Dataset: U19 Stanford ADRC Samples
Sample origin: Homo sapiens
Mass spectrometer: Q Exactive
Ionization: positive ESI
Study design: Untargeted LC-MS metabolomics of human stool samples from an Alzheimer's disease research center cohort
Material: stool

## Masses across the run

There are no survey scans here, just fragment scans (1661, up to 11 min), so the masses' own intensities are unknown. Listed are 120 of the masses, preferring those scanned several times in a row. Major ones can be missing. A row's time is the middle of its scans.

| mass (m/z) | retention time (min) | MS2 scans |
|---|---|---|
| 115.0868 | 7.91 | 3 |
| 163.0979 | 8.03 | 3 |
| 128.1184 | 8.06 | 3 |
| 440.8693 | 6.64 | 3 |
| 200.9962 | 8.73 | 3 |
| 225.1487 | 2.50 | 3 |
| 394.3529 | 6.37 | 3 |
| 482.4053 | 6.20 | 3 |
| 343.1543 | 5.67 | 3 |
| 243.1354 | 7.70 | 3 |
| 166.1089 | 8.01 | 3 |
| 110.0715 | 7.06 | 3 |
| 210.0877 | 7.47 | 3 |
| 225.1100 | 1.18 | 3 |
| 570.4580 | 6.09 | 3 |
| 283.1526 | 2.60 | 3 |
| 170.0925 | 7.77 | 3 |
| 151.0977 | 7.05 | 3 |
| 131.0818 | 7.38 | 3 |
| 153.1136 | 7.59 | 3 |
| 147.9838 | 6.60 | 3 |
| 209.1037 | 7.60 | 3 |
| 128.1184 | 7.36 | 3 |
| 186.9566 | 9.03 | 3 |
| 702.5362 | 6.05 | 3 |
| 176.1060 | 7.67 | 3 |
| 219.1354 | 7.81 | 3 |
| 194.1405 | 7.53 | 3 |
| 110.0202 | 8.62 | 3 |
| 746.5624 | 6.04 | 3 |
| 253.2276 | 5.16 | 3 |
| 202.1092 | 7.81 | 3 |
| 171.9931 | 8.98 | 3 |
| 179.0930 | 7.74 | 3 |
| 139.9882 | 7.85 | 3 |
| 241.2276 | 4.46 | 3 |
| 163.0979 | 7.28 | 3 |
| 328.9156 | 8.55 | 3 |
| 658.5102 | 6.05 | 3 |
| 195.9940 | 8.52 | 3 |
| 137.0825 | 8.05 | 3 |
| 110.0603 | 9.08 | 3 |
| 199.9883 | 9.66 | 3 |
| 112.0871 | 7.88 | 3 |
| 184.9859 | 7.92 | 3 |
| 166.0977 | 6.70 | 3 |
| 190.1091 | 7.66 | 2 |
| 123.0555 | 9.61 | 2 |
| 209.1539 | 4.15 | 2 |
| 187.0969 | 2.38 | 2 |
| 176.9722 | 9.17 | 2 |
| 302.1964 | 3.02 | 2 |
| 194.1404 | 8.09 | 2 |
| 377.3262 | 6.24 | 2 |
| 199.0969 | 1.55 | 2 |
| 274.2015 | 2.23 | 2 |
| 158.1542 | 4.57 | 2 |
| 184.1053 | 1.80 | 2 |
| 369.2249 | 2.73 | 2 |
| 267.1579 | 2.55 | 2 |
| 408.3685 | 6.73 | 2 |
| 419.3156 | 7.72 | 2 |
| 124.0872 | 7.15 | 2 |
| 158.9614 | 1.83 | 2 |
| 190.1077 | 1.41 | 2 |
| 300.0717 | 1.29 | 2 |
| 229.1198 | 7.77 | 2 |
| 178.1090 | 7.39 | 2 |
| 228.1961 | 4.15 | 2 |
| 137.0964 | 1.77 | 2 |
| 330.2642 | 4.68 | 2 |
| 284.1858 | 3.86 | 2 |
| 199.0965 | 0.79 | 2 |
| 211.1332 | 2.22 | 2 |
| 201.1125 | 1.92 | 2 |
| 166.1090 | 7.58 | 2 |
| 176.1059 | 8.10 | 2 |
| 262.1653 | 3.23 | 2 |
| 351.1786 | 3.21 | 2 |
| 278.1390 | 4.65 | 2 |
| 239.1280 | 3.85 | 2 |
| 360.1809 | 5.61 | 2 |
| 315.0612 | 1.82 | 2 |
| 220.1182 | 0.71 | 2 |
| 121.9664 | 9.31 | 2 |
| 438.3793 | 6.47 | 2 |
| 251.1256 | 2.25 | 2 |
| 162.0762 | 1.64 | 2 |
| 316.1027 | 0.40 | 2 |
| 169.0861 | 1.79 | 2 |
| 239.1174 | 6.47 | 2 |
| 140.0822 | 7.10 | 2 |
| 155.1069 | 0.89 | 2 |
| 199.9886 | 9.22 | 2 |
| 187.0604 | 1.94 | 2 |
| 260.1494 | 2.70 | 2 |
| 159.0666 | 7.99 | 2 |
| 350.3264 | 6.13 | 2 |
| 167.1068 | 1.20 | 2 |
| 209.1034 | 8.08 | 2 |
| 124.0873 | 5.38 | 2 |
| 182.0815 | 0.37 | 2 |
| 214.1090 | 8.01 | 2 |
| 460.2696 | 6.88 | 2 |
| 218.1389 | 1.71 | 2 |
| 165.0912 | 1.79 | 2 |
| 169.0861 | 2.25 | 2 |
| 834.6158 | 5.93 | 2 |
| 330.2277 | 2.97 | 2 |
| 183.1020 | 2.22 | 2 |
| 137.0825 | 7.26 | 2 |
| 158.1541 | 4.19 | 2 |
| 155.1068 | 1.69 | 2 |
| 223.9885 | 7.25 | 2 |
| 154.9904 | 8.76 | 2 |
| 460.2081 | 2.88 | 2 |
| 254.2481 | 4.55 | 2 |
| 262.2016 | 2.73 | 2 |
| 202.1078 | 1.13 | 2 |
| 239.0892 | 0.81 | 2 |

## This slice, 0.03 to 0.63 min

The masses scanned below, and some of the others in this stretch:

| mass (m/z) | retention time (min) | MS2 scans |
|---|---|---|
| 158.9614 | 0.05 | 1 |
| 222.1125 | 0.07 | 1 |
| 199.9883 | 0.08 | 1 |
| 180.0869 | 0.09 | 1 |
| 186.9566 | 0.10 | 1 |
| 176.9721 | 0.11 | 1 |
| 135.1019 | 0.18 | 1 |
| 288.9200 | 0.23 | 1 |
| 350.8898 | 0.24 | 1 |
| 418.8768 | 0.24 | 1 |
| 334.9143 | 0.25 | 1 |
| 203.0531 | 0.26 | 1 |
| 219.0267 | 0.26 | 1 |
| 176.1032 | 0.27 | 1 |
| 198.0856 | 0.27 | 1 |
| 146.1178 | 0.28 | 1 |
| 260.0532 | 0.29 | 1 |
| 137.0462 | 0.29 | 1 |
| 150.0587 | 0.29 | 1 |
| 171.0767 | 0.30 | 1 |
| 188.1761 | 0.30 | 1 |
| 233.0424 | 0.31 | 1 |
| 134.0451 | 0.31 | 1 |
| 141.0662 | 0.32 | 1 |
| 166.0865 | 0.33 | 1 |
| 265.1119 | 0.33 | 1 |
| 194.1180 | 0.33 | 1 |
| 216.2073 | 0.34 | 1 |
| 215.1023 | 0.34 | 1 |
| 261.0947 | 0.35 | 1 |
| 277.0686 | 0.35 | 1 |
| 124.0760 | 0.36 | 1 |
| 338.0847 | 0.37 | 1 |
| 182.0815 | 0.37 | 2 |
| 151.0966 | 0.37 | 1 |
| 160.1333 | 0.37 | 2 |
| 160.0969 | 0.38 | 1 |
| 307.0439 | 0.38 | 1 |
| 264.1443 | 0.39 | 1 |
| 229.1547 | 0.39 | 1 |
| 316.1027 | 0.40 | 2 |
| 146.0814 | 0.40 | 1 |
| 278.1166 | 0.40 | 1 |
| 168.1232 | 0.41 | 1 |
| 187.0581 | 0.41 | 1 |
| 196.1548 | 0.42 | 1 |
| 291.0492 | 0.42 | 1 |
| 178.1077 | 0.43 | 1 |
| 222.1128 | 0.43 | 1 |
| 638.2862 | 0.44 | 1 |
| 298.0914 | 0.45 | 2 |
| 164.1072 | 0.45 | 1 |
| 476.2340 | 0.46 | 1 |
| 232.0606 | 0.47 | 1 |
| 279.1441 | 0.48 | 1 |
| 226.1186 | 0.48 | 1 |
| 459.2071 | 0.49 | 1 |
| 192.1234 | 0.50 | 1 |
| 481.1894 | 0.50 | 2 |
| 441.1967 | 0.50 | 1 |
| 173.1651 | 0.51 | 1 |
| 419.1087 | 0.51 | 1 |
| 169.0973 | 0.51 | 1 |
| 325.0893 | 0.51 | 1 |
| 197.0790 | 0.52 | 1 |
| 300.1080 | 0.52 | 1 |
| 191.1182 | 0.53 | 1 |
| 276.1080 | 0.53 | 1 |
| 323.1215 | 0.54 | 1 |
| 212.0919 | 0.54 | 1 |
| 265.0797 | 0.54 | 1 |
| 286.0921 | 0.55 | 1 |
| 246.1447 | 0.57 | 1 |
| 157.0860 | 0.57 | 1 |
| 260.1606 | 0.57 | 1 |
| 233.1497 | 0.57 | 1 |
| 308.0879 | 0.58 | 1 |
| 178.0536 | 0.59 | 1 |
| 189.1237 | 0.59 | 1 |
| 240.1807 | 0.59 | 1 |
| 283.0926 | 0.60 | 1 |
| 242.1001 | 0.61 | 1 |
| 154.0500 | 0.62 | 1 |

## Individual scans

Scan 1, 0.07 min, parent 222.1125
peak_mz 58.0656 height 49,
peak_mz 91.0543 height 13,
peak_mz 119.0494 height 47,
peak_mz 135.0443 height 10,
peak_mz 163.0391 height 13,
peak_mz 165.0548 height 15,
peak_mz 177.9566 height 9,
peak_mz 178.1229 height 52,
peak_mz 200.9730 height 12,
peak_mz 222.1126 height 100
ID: The ion is C12H16NO3+. Confidence 1.00.
Assigned peaks:
  m/z 222.1126 C12H16NO3+ (precursor)
  m/z 178.1229 C11H16NO+ (loss of CO2)
  m/z 165.0548 C9H9O3+ (loss of C3H7N)
  m/z 163.0391 C9H7O3+ (loss of C3H9N)
  m/z 135.0443 C8H7O2+ (loss of C4H9NO)
  m/z 119.0494 C8H7O+
  m/z 91.0543 C7H7+
  m/z 58.0656 C3H8N+

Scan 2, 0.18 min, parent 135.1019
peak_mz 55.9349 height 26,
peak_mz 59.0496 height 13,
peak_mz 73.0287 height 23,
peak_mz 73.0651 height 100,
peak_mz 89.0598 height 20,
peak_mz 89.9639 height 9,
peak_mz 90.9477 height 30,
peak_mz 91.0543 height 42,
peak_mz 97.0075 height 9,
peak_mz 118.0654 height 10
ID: C6H15O3+; most likely C6H14O3 as [M+H]+. No structure assigned. Confidence 0.95. Class: Organooxygen compounds.
Chance of each structure for C6H14O3 [M+H]+:
  62% 2-(2-Ethoxyethoxy)ethanol, CCOCCOCCO
  38% other
Assigned peaks:
  m/z 89.0598 C4H9O2+ (loss of C2H6O)
  m/z 73.0651 C4H9O+ (loss of C2H6O2)
  m/z 73.0287 C3H5O2+
  m/z 59.0496 C3H7O+ (loss of C3H8O2)

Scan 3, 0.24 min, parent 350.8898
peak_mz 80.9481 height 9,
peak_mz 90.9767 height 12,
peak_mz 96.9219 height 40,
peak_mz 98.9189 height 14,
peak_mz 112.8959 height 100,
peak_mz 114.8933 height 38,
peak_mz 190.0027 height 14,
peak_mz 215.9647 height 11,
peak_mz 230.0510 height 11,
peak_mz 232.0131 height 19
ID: Likely inorganic or metal-containing ion. Confidence 0.65.

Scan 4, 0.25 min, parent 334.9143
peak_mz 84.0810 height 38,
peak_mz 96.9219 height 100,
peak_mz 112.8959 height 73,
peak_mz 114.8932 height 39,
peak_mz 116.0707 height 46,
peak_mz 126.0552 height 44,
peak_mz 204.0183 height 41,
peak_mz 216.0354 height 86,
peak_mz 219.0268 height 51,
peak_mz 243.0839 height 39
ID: Low-mass fragments fit 126.0552 C6H8NO2+, 116.0707 C5H10NO2+, 84.0810 C5H10N+. Often a marker: 84.0810 (lysine or pipecolate immonium); isomers are possible.

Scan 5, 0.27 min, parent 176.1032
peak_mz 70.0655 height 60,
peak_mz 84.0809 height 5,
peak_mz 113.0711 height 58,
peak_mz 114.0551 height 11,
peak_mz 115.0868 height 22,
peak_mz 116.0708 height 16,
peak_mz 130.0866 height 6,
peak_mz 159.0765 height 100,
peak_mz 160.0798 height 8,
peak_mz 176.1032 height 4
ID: Level 2: Citrulline | C6H13N3O3 | [M+H]+ | NC(=O)NCCCC(N)C(=O)O. Compound class: Organic acids and derivatives / Carboxylic acids and derivatives.
Assigned peaks:
  m/z 176.1032 C6H14N3O3+ (precursor)
  m/z 159.0765 C6H11N2O3+ (loss of NH3)
  m/z 116.0708 C5H10NO2+ from *CCCC(N)C(=O)O
  m/z 115.0868 C5H11N2O+ (loss of CH3NO2)
  m/z 114.0551 C5H8NO2+ (loss of CH6N2O)
  m/z 113.0711 C5H9N2O+ (loss of CH5NO2)
  m/z 70.0655 C4H8N+

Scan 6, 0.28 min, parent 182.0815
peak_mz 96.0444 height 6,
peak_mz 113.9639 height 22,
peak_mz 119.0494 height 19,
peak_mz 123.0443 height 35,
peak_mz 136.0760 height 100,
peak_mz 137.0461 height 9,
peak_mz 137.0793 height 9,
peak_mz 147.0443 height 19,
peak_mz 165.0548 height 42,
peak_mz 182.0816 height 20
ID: Tentative: Tyrosine (C9H11NO3, [M+H]+), NC(Cc1ccc(O)cc1)C(=O)O, or a close isomer. Belongs to Organic acids and derivatives > Carboxylic acids and derivatives.
Assigned peaks:
  m/z 182.0816 C9H12NO3+ (precursor)
  m/z 165.0548 C9H9O3+ (loss of NH3)
  m/z 147.0443 C9H7O2+ (loss of H2O + NH3)
  m/z 136.0760 C8H10NO+ (loss of CH2O2)
  m/z 123.0443 C7H7O2+ (loss of C2H5NO)
  m/z 119.0494 C8H7O+ (loss of CH5NO2)

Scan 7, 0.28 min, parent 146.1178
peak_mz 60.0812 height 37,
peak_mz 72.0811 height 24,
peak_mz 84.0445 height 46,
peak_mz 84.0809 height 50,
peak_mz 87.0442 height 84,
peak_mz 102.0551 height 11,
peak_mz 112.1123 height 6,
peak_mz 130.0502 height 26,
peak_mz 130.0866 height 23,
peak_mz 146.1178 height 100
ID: The ion is C7H16NO2+. Confidence 1.00.
Assigned peaks:
  m/z 146.1178 C7H16NO2+ (precursor)
  m/z 130.0866 C6H12NO2+ (loss of CH4)
  m/z 102.0551 C4H8NO2+ (loss of C3H8)
  m/z 87.0442 C4H7O2+ (loss of C3H9N)
  m/z 84.0809 C5H10N+ (loss of C2H6O2)
  m/z 84.0445 C4H6NO+
  m/z 72.0811 C4H10N+ (loss of C3H6O2)
  m/z 60.0812 C3H10N+ (loss of C4H6O2)

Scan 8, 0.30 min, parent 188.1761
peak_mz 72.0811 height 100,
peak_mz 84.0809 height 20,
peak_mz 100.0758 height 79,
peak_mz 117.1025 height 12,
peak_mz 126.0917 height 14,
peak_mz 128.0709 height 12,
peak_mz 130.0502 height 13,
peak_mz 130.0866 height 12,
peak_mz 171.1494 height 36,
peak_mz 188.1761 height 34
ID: [M+H]+ of N1-Acetylspermidine (C9H21N3O); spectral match. N(CCCNCCCCN)C(C)=O. (Organic acids and derivatives / Carboximidic acids and derivatives).
Assigned peaks:
  m/z 188.1761 C9H22N3O+ (precursor)
  m/z 171.1494 C9H19N2O+ (loss of NH3)
  m/z 117.1025 C5H13N2O+ from *NCCCNC(C)=O
  m/z 100.0758 C5H10NO+ from *CCCNC(C)=O
  m/z 84.0809 C5H10N+
  m/z 72.0811 C4H10N+ from *CCCCN

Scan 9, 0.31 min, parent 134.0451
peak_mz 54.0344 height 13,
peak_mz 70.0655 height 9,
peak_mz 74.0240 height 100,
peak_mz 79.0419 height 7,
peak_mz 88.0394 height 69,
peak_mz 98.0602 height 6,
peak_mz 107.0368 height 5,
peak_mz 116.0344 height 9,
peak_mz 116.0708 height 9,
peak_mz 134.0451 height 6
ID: C4H7NO4, seen as [M+H]+; assigned to Aspartic acid, NC(CC(=O)O)C(=O)O. Confidence 0.93. Class: Carboxylic acids and derivatives.
Chance of each structure for C4H7NO4 [M+H]+:
  93% Aspartic acid, NC(CC(=O)O)C(=O)O
  7% other
Assigned peaks:
  m/z 134.0451 C4H8NO4+ (precursor)
  m/z 116.0344 C4H6NO3+ (loss of H2O)
  m/z 88.0394 C3H6NO2+ (loss of CH2O2)
  m/z 74.0240 C2H4NO2+ (loss of C2H4O2)
  m/z 54.0344 C3H4N+ (loss of CH4O4)

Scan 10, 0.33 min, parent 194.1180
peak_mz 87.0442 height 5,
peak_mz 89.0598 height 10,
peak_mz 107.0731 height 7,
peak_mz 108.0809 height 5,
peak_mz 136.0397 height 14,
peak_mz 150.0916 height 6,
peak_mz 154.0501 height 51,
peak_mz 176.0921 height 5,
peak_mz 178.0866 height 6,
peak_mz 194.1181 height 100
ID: Tentative composition C11H16NO2+.

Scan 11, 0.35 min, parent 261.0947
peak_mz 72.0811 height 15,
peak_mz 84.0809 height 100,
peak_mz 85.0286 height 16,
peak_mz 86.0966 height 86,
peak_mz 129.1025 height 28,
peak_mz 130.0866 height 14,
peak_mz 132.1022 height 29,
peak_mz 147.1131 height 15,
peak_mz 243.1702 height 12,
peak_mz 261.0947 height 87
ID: Low-mass fragments fit 130.0866 C6H12NO2+, 129.1025 C6H13N2O+, 86.0966 C5H12N+, 85.0286 C4H5O2+, 84.0809 C5H10N+, 72.0811 C4H10N+. Often a marker: 86.0966 (leucine or isoleucine immonium), 84.0809 (lysine or pipecolate immonium); isomers are possible.

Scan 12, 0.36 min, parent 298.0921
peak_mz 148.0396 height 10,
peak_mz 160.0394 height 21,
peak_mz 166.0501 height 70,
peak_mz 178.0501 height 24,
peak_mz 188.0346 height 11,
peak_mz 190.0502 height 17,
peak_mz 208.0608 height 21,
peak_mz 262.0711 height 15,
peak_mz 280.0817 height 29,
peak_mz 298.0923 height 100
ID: The ion is C13H16NO7+. Confidence 1.00.
Assigned peaks:
  m/z 298.0923 C13H16NO7+ (precursor)
  m/z 280.0817 C13H14NO6+ (loss of H2O)
  m/z 262.0711 C13H12NO5+ (loss of 2 H2O)
  m/z 208.0608 C10H10NO4+ (loss of C3H6O3)
  m/z 190.0502 C10H8NO3+
  m/z 188.0346 C10H6NO3+
  m/z 178.0501 C9H8NO3+
  m/z 166.0501 C8H8NO3+
  m/z 160.0394 C9H6NO2+
  m/z 148.0396 C8H6NO2+

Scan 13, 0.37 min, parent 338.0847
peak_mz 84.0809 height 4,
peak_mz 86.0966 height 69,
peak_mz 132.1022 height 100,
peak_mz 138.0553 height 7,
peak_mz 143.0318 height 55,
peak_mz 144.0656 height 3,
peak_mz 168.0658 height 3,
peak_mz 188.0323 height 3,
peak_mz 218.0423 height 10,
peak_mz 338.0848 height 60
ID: Tentative composition C13H17NNaO8+. Another ion of the same compound would help confirm this. Confidence 0.54.
Assigned peaks:
  m/z 338.0848 C13H17NNaO8+ (precursor)
  m/z 218.0423 C9H9NNaO4+
  m/z 143.0318 C4H8NaO4+
  m/z 138.0553 C7H8NO2+
  m/z 132.1022 C6H14NO2+
  m/z 86.0966 C5H12N+

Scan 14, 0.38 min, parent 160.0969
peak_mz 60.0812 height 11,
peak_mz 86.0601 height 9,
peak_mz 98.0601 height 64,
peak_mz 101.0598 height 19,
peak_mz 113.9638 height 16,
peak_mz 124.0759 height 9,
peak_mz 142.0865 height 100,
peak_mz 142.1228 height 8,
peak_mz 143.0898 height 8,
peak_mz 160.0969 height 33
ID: C7H14NO3+; most likely C7H13NO3 as [M+H]+. No structure assigned. Confidence 1.00. Class: Pyrrolidines.
Chance of each structure for C7H13NO3 [M+H]+:
  19% 1-(2,3-dihydroxypropyl)pyrrolidin-2-one, O=C1CCCN1CC(O)CO (in silico)
  81% other
Assigned peaks:
  m/z 160.0969 C7H14NO3+ (precursor)
  m/z 142.0865 C7H12NO2+ (loss of H2O)
  m/z 124.0759 C7H10NO+ (loss of 2 H2O)
  m/z 101.0598 C5H9O2+ (loss of C2H5NO)
  m/z 98.0601 C5H8NO+ (loss of C2H6O2)
  m/z 86.0601 C4H8NO+ (loss of C3H6O2)
  m/z 60.0812 C3H10N+

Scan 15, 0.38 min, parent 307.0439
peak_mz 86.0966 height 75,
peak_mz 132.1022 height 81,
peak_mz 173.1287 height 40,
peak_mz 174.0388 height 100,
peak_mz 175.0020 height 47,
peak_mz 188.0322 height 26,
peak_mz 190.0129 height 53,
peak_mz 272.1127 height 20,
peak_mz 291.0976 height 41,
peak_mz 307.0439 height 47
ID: Precursor loses C5H8O4 to 175.0020. Low-mass fragments fit 86.0966 C5H12N+. Often a marker: 86.0966 (leucine or isoleucine immonium); isomers are possible.

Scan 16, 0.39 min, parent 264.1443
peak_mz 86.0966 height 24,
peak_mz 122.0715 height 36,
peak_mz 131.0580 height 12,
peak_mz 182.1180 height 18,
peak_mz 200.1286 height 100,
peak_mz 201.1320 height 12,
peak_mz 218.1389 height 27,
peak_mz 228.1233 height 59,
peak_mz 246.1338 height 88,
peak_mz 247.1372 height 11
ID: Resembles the [M+H]+ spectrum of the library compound (CC(C)CC(NC(C=O)C(O)C(O)C(O)CO)C(=O)O, m/z 294.1547); the precursor differs by -CH2O. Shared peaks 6, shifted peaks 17. Ion C11H22NO6+, neutral C11H21NO6. The formula is firmer than the structure.
Assigned peaks:
  m/z 246.1338 C11H20NO5+ (loss of H2O)
  m/z 228.1233 C11H18NO4+ (loss of 2 H2O)
  m/z 218.1389 C10H20NO4+ (loss of CH2O2)
  m/z 200.1286 C10H18NO3+ (loss of CH2O2 + H2O)
  m/z 182.1180 C10H16NO2+
  m/z 86.0966 C5H12N+

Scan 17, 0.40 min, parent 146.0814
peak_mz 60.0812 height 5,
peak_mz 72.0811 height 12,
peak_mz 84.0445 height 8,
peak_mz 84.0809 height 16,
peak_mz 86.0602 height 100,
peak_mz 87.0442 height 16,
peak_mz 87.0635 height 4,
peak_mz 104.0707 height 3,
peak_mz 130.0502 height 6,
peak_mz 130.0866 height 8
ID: [M+H]+ of C6H11NO3. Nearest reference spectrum 4-acetamidobutanoate, CC(=O)NCCCC(=O)O; the fit is partial, so an isomer is as likely. Belongs to Carboxylic acids and derivatives.
Assigned peaks:
  m/z 104.0707 C4H10NO2+ (loss of C2H2O)
  m/z 87.0442 C4H7O2+ (loss of C2H5NO)
  m/z 86.0602 C4H8NO+ (loss of C2H4O2)
  m/z 84.0809 C5H10N+ (loss of CH2O3)

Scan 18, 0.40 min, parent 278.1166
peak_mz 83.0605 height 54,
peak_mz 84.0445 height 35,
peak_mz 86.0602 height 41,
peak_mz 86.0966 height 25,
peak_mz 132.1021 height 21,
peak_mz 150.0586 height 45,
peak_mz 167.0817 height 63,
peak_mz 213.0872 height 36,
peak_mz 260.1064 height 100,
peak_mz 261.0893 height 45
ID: C10H20N3O4S+; most likely C10H19N3O4S as [M+H]+. No structure assigned. Confidence 0.95. Class: Carboxylic acids and derivatives.
Chance of each structure for C10H19N3O4S [M+H]+:
  45% Gln-Met, CSCCC(NC(=O)C(N)CCC(N)=O)C(=O)O
  55% other
Assigned peaks:
  m/z 260.1064 C10H18N3O3S+ (loss of H2O)
  m/z 213.0872 C9H13N2O4+
  m/z 167.0817 C8H11N2O2+
  m/z 150.0586 C5H12NO2S+
  m/z 132.1021 C6H14NO2+
  m/z 86.0966 C5H12N+
  m/z 86.0602 C4H8NO+
  m/z 84.0445 C4H6NO+
  m/z 83.0605 C4H7N2+

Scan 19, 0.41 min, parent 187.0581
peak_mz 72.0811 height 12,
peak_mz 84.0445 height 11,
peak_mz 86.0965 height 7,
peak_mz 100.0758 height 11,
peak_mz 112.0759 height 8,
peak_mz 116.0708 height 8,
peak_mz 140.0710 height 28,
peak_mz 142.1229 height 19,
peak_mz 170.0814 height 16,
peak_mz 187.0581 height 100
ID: Low-mass fragments fit 84.0445 C4H6NO+. Often a marker: 84.0445 (glutamate or glutamine fragment); isomers are possible.

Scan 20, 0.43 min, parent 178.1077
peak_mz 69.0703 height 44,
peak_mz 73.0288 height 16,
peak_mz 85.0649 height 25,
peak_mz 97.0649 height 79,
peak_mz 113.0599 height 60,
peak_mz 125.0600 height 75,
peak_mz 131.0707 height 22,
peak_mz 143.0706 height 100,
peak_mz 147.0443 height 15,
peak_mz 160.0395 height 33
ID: The ion is C7H16NO4+. Confidence 1.00.
Assigned peaks:
  m/z 143.0706 C7H11O3+ (loss of H2O + NH3)
  m/z 131.0707 C6H11O3+ (loss of CH5NO)
  m/z 125.0600 C7H9O2+ (loss of 2 H2O + NH3)
  m/z 113.0599 C6H9O2+
  m/z 97.0649 C6H9O+
  m/z 85.0649 C5H9O+ (loss of C2H7NO3)
  m/z 73.0288 C3H5O2+
  m/z 69.0703 C5H9+

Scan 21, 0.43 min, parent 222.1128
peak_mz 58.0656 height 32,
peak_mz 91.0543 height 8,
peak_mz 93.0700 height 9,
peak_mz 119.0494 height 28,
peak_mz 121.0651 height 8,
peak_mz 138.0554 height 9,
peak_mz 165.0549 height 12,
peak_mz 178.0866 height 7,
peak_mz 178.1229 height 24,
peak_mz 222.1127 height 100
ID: The ion is C12H16NO3+. Confidence 1.00.
Chance of each structure for C12H16NO3 [M]+:
  13% C[N+](C)(C)CC(=O)c1ccc(C(=O)O)cc1 (in silico)
  87% other
Assigned peaks:
  m/z 222.1127 C12H16NO3+ (precursor)
  m/z 178.1229 C11H16NO+ (loss of CO2)
  m/z 178.0866 C10H12NO2+ (loss of C2H4O)
  m/z 165.0549 C9H9O3+ (loss of C3H7N)
  m/z 138.0554 C7H8NO2+ (loss of C5H8O)
  m/z 121.0651 C8H9O+
  m/z 119.0494 C8H7O+
  m/z 93.0700 C7H9+
  m/z 91.0543 C7H7+
  m/z 58.0656 C3H8N+

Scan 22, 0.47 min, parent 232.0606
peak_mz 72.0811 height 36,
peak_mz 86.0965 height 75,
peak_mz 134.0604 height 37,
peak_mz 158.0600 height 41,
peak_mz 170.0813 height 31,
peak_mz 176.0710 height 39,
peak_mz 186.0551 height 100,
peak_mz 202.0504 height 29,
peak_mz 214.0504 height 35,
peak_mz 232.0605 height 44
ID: Tentative composition C12H10NO4+.

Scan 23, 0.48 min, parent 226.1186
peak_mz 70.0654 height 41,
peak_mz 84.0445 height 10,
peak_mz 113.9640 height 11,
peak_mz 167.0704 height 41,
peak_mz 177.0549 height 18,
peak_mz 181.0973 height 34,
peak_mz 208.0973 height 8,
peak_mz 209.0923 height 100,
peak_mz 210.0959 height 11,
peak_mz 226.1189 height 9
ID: C10H16N3O3+; most likely C10H15N3O3 as [M+H]+. No structure assigned. Confidence 0.86. Class: Carboxylic acids and derivatives.
Assigned peaks:
  m/z 226.1189 C10H16N3O3+ (precursor)
  m/z 209.0923 C10H13N2O3+ (loss of NH3)
  m/z 181.0973 C9H13N2O2+ (loss of CH3NO)
  m/z 167.0704 C9H11O3+ (loss of CH5N3)
  m/z 84.0445 C4H6NO+
  m/z 70.0654 C4H8N+

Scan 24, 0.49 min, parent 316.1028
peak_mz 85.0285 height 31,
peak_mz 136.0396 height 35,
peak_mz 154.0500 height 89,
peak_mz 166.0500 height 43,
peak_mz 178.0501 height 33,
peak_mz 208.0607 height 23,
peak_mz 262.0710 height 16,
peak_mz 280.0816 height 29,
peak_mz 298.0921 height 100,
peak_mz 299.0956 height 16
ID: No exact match. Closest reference: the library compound, O=C(O)c1ccc(O)c(NCC(O)C(O)C(O)CO)c1 ([M+H]+ 288.1078), shifted by +27.9949 (+CO). (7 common, 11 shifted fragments) Likely C13H17NO8, observed as [M+H]+. The link is tentative.
Assigned peaks:
  m/z 298.0921 C13H16NO7+ (loss of H2O)
  m/z 280.0816 C13H14NO6+ (loss of 2 H2O)
  m/z 262.0710 C13H12NO5+ (loss of 3 H2O)
  m/z 208.0607 C10H10NO4+
  m/z 178.0501 C9H8NO3+
  m/z 166.0500 C8H8NO3+
  m/z 154.0500 C7H8NO3+
  m/z 136.0396 C7H6NO2+

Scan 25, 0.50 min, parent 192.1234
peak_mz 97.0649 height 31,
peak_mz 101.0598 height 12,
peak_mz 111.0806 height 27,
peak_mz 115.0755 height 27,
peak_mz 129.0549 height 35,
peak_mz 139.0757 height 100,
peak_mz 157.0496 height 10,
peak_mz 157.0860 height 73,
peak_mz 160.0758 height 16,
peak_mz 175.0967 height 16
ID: The ion is C8H18NO4+. Confidence 1.00.
Assigned peaks:
  m/z 175.0967 C8H15O4+ (loss of NH3)
  m/z 157.0860 C8H13O3+ (loss of H2O + NH3)
  m/z 139.0757 C8H11O2+ (loss of 2 H2O + NH3)
  m/z 129.0549 C6H9O3+
  m/z 115.0755 C6H11O2+ (loss of C2H7NO2)
  m/z 111.0806 C7H11O+
  m/z 101.0598 C5H9O2+ (loss of C3H9NO2)
  m/z 97.0649 C6H9O+

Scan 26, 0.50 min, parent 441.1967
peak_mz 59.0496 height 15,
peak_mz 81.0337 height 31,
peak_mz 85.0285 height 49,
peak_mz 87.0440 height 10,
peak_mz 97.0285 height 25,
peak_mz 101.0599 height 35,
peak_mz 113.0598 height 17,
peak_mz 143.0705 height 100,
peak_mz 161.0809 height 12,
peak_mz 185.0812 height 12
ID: The ion is C18H33O12+. Confidence 0.92.
Assigned peaks:
  m/z 185.0812 C9H13O4+
  m/z 161.0809 C7H13O4+
  m/z 143.0705 C7H11O3+
  m/z 113.0598 C6H9O2+
  m/z 101.0599 C5H9O2+
  m/z 97.0285 C5H5O2+
  m/z 87.0440 C4H7O2+
  m/z 85.0285 C4H5O2+
  m/z 81.0337 C5H5O+
  m/z 59.0496 C3H7O+

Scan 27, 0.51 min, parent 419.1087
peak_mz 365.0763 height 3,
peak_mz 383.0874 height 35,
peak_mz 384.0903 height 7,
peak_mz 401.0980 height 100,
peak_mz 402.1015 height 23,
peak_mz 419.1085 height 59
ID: Tentative composition C19H19N2O9+. Confidence 0.67.
Assigned peaks:
  m/z 419.1085 C19H19N2O9+ (precursor)
  m/z 401.0980 C19H17N2O8+ (loss of H2O)
  m/z 383.0874 C19H15N2O7+ (loss of 2 H2O)

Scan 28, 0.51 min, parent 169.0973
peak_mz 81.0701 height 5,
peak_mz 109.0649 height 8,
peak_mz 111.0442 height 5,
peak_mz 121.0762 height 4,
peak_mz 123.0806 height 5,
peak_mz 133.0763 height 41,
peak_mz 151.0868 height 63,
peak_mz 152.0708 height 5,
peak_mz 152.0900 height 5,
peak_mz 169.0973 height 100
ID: C8H13N2O2+; most likely C8H12N2O2 as [M+H]+. No structure assigned. Confidence 0.94.
Chance of each structure for C8H12N2O2 [M+H]+:
  30% 2-[5-(2-hydroxyethyl)pyrazin-2-yl]ethanol, OCCc1cnc(CCO)cn1
  11% 2-[3-(2-hydroxyethyl)pyrazin-2-yl]ethanol, OCCc1nccnc1CCO
  59% other
Assigned peaks:
  m/z 169.0973 C8H13N2O2+ (precursor)
  m/z 152.0708 C8H10NO2+ (loss of NH3)
  m/z 151.0868 C8H11N2O+ (loss of H2O)
  m/z 133.0763 C8H9N2+ (loss of 2 H2O)
  m/z 121.0762 C7H9N2+ (loss of CH4O2)
  m/z 111.0442 C6H7O2+ (loss of C2H6N2)
  m/z 109.0649 C7H9O+ (loss of CH4N2O)
  m/z 81.0701 C6H9+ (loss of C2H4N2O2)

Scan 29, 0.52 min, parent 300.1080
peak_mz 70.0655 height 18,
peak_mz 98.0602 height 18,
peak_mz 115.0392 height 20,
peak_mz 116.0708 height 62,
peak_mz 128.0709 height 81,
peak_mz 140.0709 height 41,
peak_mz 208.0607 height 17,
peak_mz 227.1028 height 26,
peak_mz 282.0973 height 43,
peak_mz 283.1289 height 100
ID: Tentative composition C13H18NO7+. Confidence 0.82.
Assigned peaks:
  m/z 282.0973 C13H16NO6+ (loss of H2O)
  m/z 208.0607 C10H10NO4+ (loss of C3H8O3)
  m/z 140.0709 C7H10NO2+
  m/z 128.0709 C6H10NO2+
  m/z 116.0708 C5H10NO2+
  m/z 115.0392 C5H7O3+
  m/z 98.0602 C5H8NO+
  m/z 70.0655 C4H8N+

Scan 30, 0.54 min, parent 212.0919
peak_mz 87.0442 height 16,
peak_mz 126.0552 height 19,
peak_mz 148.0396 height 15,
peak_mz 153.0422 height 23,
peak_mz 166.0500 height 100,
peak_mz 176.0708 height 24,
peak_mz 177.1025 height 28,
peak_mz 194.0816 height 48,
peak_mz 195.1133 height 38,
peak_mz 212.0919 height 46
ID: C10H14NO4+; most likely C10H13NO4 as [M+H]+. No structure assigned. Confidence 0.95. Class: Benzene and substituted derivatives.
Chance of each structure for C10H13NO4 [M+H]+:
  17% CC(O)CNc1cc(C(=O)O)ccc1O
  12% O=C(O)c1ccc(O)c(NCCCO)c1 (in silico)
  71% other
Assigned peaks:
  m/z 212.0919 C10H14NO4+ (precursor)
  m/z 194.0816 C10H12NO3+ (loss of H2O)
  m/z 176.0708 C10H10NO2+ (loss of 2 H2O)
  m/z 166.0500 C8H8NO3+ (loss of C2H6O)
  m/z 153.0422 C7H7NO3+•
  m/z 148.0396 C8H6NO2+
  m/z 126.0552 C6H8NO2+ (loss of C4H6O2)
  m/z 87.0442 C4H7O2+

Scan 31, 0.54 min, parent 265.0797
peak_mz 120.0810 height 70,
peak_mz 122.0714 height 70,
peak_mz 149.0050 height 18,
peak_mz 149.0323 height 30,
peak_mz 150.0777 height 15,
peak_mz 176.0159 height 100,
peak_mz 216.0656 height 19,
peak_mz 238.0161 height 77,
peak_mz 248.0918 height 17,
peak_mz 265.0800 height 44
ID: C10H14N2NaO5+; most likely C10H14N2O5 as [M+Na]+. No structure assigned.

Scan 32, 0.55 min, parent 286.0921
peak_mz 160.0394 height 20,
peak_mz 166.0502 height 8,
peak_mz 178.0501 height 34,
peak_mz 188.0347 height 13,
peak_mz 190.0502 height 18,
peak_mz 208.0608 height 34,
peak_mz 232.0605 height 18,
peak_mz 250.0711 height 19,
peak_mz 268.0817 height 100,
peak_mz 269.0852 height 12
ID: C12H16NO7+; most likely C12H15NO7 as [M+H]+. No structure assigned. Confidence 0.99.
Assigned peaks:
  m/z 268.0817 C12H14NO6+ (loss of H2O)
  m/z 250.0711 C12H12NO5+ (loss of 2 H2O)
  m/z 232.0605 C12H10NO4+ (loss of 3 H2O)
  m/z 208.0608 C10H10NO4+ (loss of C2H6O3)
  m/z 190.0502 C10H8NO3+
  m/z 188.0347 C10H6NO3+
  m/z 178.0501 C9H8NO3+
  m/z 166.0502 C8H8NO3+
  m/z 160.0394 C9H6NO2+

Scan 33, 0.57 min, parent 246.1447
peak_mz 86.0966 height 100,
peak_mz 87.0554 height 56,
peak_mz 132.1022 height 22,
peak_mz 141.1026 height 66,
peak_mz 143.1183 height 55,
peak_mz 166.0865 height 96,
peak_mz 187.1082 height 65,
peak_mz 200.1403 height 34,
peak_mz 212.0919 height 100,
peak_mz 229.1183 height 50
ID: C10H20N3O4+; most likely C10H19N3O4 as [M+H]+. No structure assigned. Confidence 0.95. Class: Carboxylic acids and derivatives.
Chance of each structure for C10H19N3O4 [M+H]+:
  18% Asparaginyl-Isoleucine, CCC(C)C(NC(=O)C(N)CC(N)=O)C(=O)O
  4% Asn-Leu, CC(C)CC(NC(=O)C(N)CC(N)=O)C(=O)O
  78% other
Assigned peaks:
  m/z 229.1183 C10H17N2O4+ (loss of NH3)
  m/z 200.1403 C9H18N3O2+ (loss of CH2O2)
  m/z 187.1082 C8H15N2O3+ (loss of C2H5NO)
  m/z 166.0865 C9H12NO2+
  m/z 143.1183 C7H15N2O+
  m/z 141.1026 C7H13N2O+
  m/z 132.1022 C6H14NO2+
  m/z 87.0554 C3H7N2O+
  m/z 86.0966 C5H12N+

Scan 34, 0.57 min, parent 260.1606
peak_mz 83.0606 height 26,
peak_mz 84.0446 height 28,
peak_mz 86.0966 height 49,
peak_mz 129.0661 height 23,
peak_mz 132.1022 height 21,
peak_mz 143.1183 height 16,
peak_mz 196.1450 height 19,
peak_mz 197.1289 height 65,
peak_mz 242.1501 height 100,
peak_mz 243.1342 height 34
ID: C11H22N3O4+; most likely C11H21N3O4 as [M+H]+. No structure assigned. Confidence 0.99. Class: Carboxylic acids and derivatives.
Chance of each structure for C11H21N3O4 [M+H]+:
  10% Gln-Ile, CCC(C)C(NC(=O)C(N)CCC(N)=O)C(=O)O
  6% Gln-Leu, CC(C)CC(NC(=O)C(N)CCC(N)=O)C(=O)O
  84% other
Assigned peaks:
  m/z 243.1342 C11H19N2O4+ (loss of NH3)
  m/z 242.1501 C11H20N3O3+ (loss of H2O)
  m/z 197.1289 C10H17N2O2+ (loss of CH5NO2)
  m/z 196.1450 C10H18N3O+ (loss of CH2O2 + H2O)
  m/z 143.1183 C7H15N2O+
  m/z 132.1022 C6H14NO2+
  m/z 129.0661 C5H9N2O2+
  m/z 86.0966 C5H12N+
  m/z 84.0446 C4H6NO+
  m/z 83.0606 C4H7N2+

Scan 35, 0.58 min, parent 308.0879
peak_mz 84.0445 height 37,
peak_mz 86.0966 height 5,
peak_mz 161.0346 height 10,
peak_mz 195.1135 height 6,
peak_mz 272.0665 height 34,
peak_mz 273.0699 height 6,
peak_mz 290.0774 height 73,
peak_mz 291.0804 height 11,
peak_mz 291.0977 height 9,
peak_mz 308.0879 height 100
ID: Tentative composition C13H14N3O6+. Confidence 0.51.
Assigned peaks:
  m/z 308.0879 C13H14N3O6+ (precursor)
  m/z 290.0774 C13H12N3O5+ (loss of H2O)
  m/z 272.0665 C13H10N3O4+ (loss of 2 H2O)
  m/z 161.0346 C8H5N2O2+
  m/z 84.0445 C4H6NO+

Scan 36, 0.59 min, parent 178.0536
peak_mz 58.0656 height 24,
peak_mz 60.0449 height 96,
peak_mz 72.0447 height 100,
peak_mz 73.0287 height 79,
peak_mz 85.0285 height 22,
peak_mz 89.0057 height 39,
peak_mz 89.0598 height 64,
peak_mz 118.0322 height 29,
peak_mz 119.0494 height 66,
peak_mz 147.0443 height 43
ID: C6H12NO3S+; most likely C6H11NO3S as [M+H]+. No structure assigned. Confidence 0.84.
Chance of each structure for C6H11NO3S [M+H]+:
  26% 3-(acetamidomethylsulfanyl)propanoic acid, CC(=O)NCSCCC(=O)O
  74% other
Assigned peaks:
  m/z 118.0322 C4H8NOS+ (loss of C2H4O2)
  m/z 89.0598 C4H9O2+ (loss of C2H3NOS)
  m/z 89.0057 C3H5OS+ (loss of C3H7NO2)
  m/z 85.0285 C4H5O2+ (loss of C2H7NOS)
  m/z 73.0287 C3H5O2+
  m/z 72.0447 C3H6NO+
  m/z 60.0449 C2H6NO+
  m/z 58.0656 C3H8N+

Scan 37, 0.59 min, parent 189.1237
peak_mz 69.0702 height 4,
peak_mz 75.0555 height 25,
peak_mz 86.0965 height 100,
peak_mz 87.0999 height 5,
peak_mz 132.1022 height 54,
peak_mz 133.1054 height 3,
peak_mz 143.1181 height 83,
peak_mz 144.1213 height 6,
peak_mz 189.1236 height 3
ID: C8H17N2O3+; most likely C8H16N2O3 as [M+H]+. No structure assigned. Confidence 0.97. Class: Carboxylic acids and derivatives.
Chance of each structure for C8H16N2O3 [M+H]+:
  15% Gly-Ile, CCC(C)C(NC(=O)CN)C(=O)O
  12% Gly-Leu, CC(C)CC(NC(=O)CN)C(=O)O
  73% other
Assigned peaks:
  m/z 189.1236 C8H17N2O3+ (precursor)
  m/z 143.1181 C7H15N2O+ (loss of CH2O2)
  m/z 132.1022 C6H14NO2+ (loss of C2H3NO)
  m/z 86.0965 C5H12N+
  m/z 75.0555 C2H7N2O+

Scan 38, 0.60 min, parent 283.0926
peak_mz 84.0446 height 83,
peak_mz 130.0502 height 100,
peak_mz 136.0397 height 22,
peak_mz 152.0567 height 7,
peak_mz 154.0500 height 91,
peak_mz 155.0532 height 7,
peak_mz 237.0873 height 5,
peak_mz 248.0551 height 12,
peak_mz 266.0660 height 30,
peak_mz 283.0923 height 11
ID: C12H15N2O6+; most likely C12H14N2O6 as [M+H]+. No structure assigned. Confidence 0.99. Class: Carboxylic acids and derivatives.
Chance of each structure for C12H14N2O6 [M+H]+:
  6% NC(CCC(=O)Nc1ccc(O)c(C(=O)O)c1)C(=O)O
  4% NC(CCC(=O)Nc1cc(C(=O)O)ccc1O)C(=O)O (in silico)
  90% other
Assigned peaks:
  m/z 283.0923 C12H15N2O6+ (precursor)
  m/z 266.0660 C12H12NO6+ (loss of NH3)
  m/z 248.0551 C12H10NO5+ (loss of H2O + NH3)
  m/z 237.0873 C11H13N2O4+ (loss of CH2O2)
  m/z 154.0500 C7H8NO3+
  m/z 136.0397 C7H6NO2+
  m/z 130.0502 C5H8NO3+
  m/z 84.0446 C4H6NO+

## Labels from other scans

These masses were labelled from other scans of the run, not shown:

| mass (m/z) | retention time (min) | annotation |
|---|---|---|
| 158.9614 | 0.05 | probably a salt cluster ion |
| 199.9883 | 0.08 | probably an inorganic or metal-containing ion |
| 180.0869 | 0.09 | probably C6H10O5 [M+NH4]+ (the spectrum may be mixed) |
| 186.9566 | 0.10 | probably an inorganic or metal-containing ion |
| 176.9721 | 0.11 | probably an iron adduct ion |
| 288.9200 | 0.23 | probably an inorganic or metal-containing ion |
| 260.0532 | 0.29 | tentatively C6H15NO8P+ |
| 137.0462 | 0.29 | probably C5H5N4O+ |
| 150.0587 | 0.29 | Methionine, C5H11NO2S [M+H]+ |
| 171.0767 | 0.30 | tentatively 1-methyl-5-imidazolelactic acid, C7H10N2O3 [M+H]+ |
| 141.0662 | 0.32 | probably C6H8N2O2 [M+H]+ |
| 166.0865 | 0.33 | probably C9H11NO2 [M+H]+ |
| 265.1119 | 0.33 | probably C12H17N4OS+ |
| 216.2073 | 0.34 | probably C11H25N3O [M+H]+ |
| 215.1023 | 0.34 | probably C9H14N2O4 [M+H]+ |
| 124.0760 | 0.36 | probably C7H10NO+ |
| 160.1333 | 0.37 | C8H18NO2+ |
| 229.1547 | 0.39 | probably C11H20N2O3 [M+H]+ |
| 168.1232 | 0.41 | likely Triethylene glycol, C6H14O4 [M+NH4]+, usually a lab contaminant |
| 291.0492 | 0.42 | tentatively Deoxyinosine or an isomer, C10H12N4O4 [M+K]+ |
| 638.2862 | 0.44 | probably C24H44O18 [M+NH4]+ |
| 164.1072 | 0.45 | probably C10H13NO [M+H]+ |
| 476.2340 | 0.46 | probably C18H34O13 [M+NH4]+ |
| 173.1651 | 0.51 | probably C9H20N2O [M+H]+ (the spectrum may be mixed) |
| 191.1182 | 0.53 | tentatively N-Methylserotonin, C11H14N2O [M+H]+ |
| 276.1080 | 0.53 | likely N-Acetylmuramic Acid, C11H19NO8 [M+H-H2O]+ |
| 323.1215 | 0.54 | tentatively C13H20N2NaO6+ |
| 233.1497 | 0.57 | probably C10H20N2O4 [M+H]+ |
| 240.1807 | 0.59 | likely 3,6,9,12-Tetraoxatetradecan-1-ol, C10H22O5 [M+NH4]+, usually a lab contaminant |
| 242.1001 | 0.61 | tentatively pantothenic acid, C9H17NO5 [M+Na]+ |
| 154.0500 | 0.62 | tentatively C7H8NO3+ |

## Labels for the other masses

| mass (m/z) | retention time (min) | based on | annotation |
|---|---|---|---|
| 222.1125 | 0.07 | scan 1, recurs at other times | C12H16NO3+ (perhaps background, or a peak's tail) |
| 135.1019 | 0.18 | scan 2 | probably C6H14O3 [M+H]+ |
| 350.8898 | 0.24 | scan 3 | probably an inorganic or metal-containing ion |
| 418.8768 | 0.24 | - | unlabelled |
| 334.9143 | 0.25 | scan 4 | unlabelled |
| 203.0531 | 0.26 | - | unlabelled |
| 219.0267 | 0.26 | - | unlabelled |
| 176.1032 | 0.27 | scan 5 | putatively Citrulline, C6H13N3O3 [M+H]+ |
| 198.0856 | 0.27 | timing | probably [M+Na]+ of the molecule that gives 176.1032 (putatively Citrulline) |
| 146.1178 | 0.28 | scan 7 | C7H16NO2+ |
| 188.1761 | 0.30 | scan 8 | putatively N1-Acetylspermidine, C9H21N3O [M+H]+ |
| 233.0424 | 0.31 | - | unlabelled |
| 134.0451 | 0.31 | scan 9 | Aspartic acid, C4H7NO4 [M+H]+ |
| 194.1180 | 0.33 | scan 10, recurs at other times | tentatively C11H16NO2+ (perhaps background, or a peak's tail) |
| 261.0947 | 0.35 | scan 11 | unlabelled |
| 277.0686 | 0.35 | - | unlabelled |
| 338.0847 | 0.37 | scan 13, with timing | probably [M+Na]+ of the molecule that gives 316.1027 (C13H17NO8) |
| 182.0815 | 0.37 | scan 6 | tentatively Tyrosine or an isomer, C9H11NO3 [M+H]+ |
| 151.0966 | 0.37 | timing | probably [M+H]+ of the molecule that gives 168.1232 (likely Triethylene glycol), usually a lab contaminant |
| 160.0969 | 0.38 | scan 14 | probably C7H13NO3 [M+H]+ |
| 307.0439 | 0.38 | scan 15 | unlabelled |
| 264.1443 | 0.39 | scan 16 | probably C11H21NO6 [M+H]+ |
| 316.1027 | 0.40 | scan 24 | probably C13H17NO8 [M+H]+ |
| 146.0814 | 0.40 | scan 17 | tentatively 4-acetamidobutanoate or an isomer, C6H11NO3 [M+H]+ |
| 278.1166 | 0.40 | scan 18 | probably C10H19N3O4S [M+H]+ |
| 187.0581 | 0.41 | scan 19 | unlabelled |
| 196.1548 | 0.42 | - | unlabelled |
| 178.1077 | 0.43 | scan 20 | C7H16NO4+ |
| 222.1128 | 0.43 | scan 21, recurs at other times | C12H16NO3+ (perhaps background, or a peak's tail) |
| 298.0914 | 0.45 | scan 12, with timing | probably [M+H-H2O]+ of the molecule that gives 316.1027 (C13H17NO8) |
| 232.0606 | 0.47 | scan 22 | tentatively C12H10NO4+ |
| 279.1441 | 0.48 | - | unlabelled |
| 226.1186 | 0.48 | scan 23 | probably C10H15N3O3 [M+H]+ |
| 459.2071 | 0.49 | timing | probably [M+H]+ of the molecule that gives 476.2340 (C18H34O13) |
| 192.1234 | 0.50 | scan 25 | C8H18NO4+ |
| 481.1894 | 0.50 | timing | probably [M+Na]+ of the molecule that gives 476.2340 (C18H34O13) |
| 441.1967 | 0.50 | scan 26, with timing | probably [M+H-H2O]+ of the molecule that gives 476.2340 (C18H34O13) |
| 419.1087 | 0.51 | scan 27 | tentatively C19H19N2O9+ |
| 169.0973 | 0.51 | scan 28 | probably C8H12N2O2 [M+H]+ |
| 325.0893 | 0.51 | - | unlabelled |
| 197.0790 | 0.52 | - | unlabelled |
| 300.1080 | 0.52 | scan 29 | tentatively C13H18NO7+ |
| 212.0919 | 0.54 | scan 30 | probably C10H13NO4 [M+H]+ |
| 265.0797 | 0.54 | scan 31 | probably C10H14N2O5 [M+Na]+ |
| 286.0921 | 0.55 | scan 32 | probably C12H15NO7 [M+H]+ |
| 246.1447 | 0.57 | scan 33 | probably C10H19N3O4 [M+H]+ |
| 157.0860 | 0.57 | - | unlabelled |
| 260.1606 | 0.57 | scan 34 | probably C11H21N3O4 [M+H]+ |
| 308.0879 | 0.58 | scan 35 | tentatively C13H14N3O6+ |
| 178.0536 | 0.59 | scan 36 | probably C6H11NO3S [M+H]+ |
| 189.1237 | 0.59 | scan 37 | probably C8H16N2O3 [M+H]+ |
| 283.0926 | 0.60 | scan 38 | probably C12H14N2O6 [M+H]+ |

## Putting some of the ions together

- At 0.27 min, 2 masses probably come from one molecule, putatively Citrulline (C6H13N3O3): 176.1032 [M+H]+ and 198.0856 [M+Na]+.
- At 0.40 min, 3 masses probably come from one molecule, C13H17NO8: 316.1027 [M+H]+, 338.0847 [M+Na]+ and 298.0914 [M+H-H2O]+.
- At 0.41 min, 2 masses probably come from one molecule, likely Triethylene glycol (C6H14O4), usually a lab contaminant: 168.1232 [M+NH4]+ and 151.0966 [M+H]+.
- At 0.46 min, 4 masses probably come from one molecule, C18H34O13: 476.2340 [M+NH4]+, 459.2071 [M+H]+, 481.1894 [M+Na]+ and 441.1967 [M+H-H2O]+.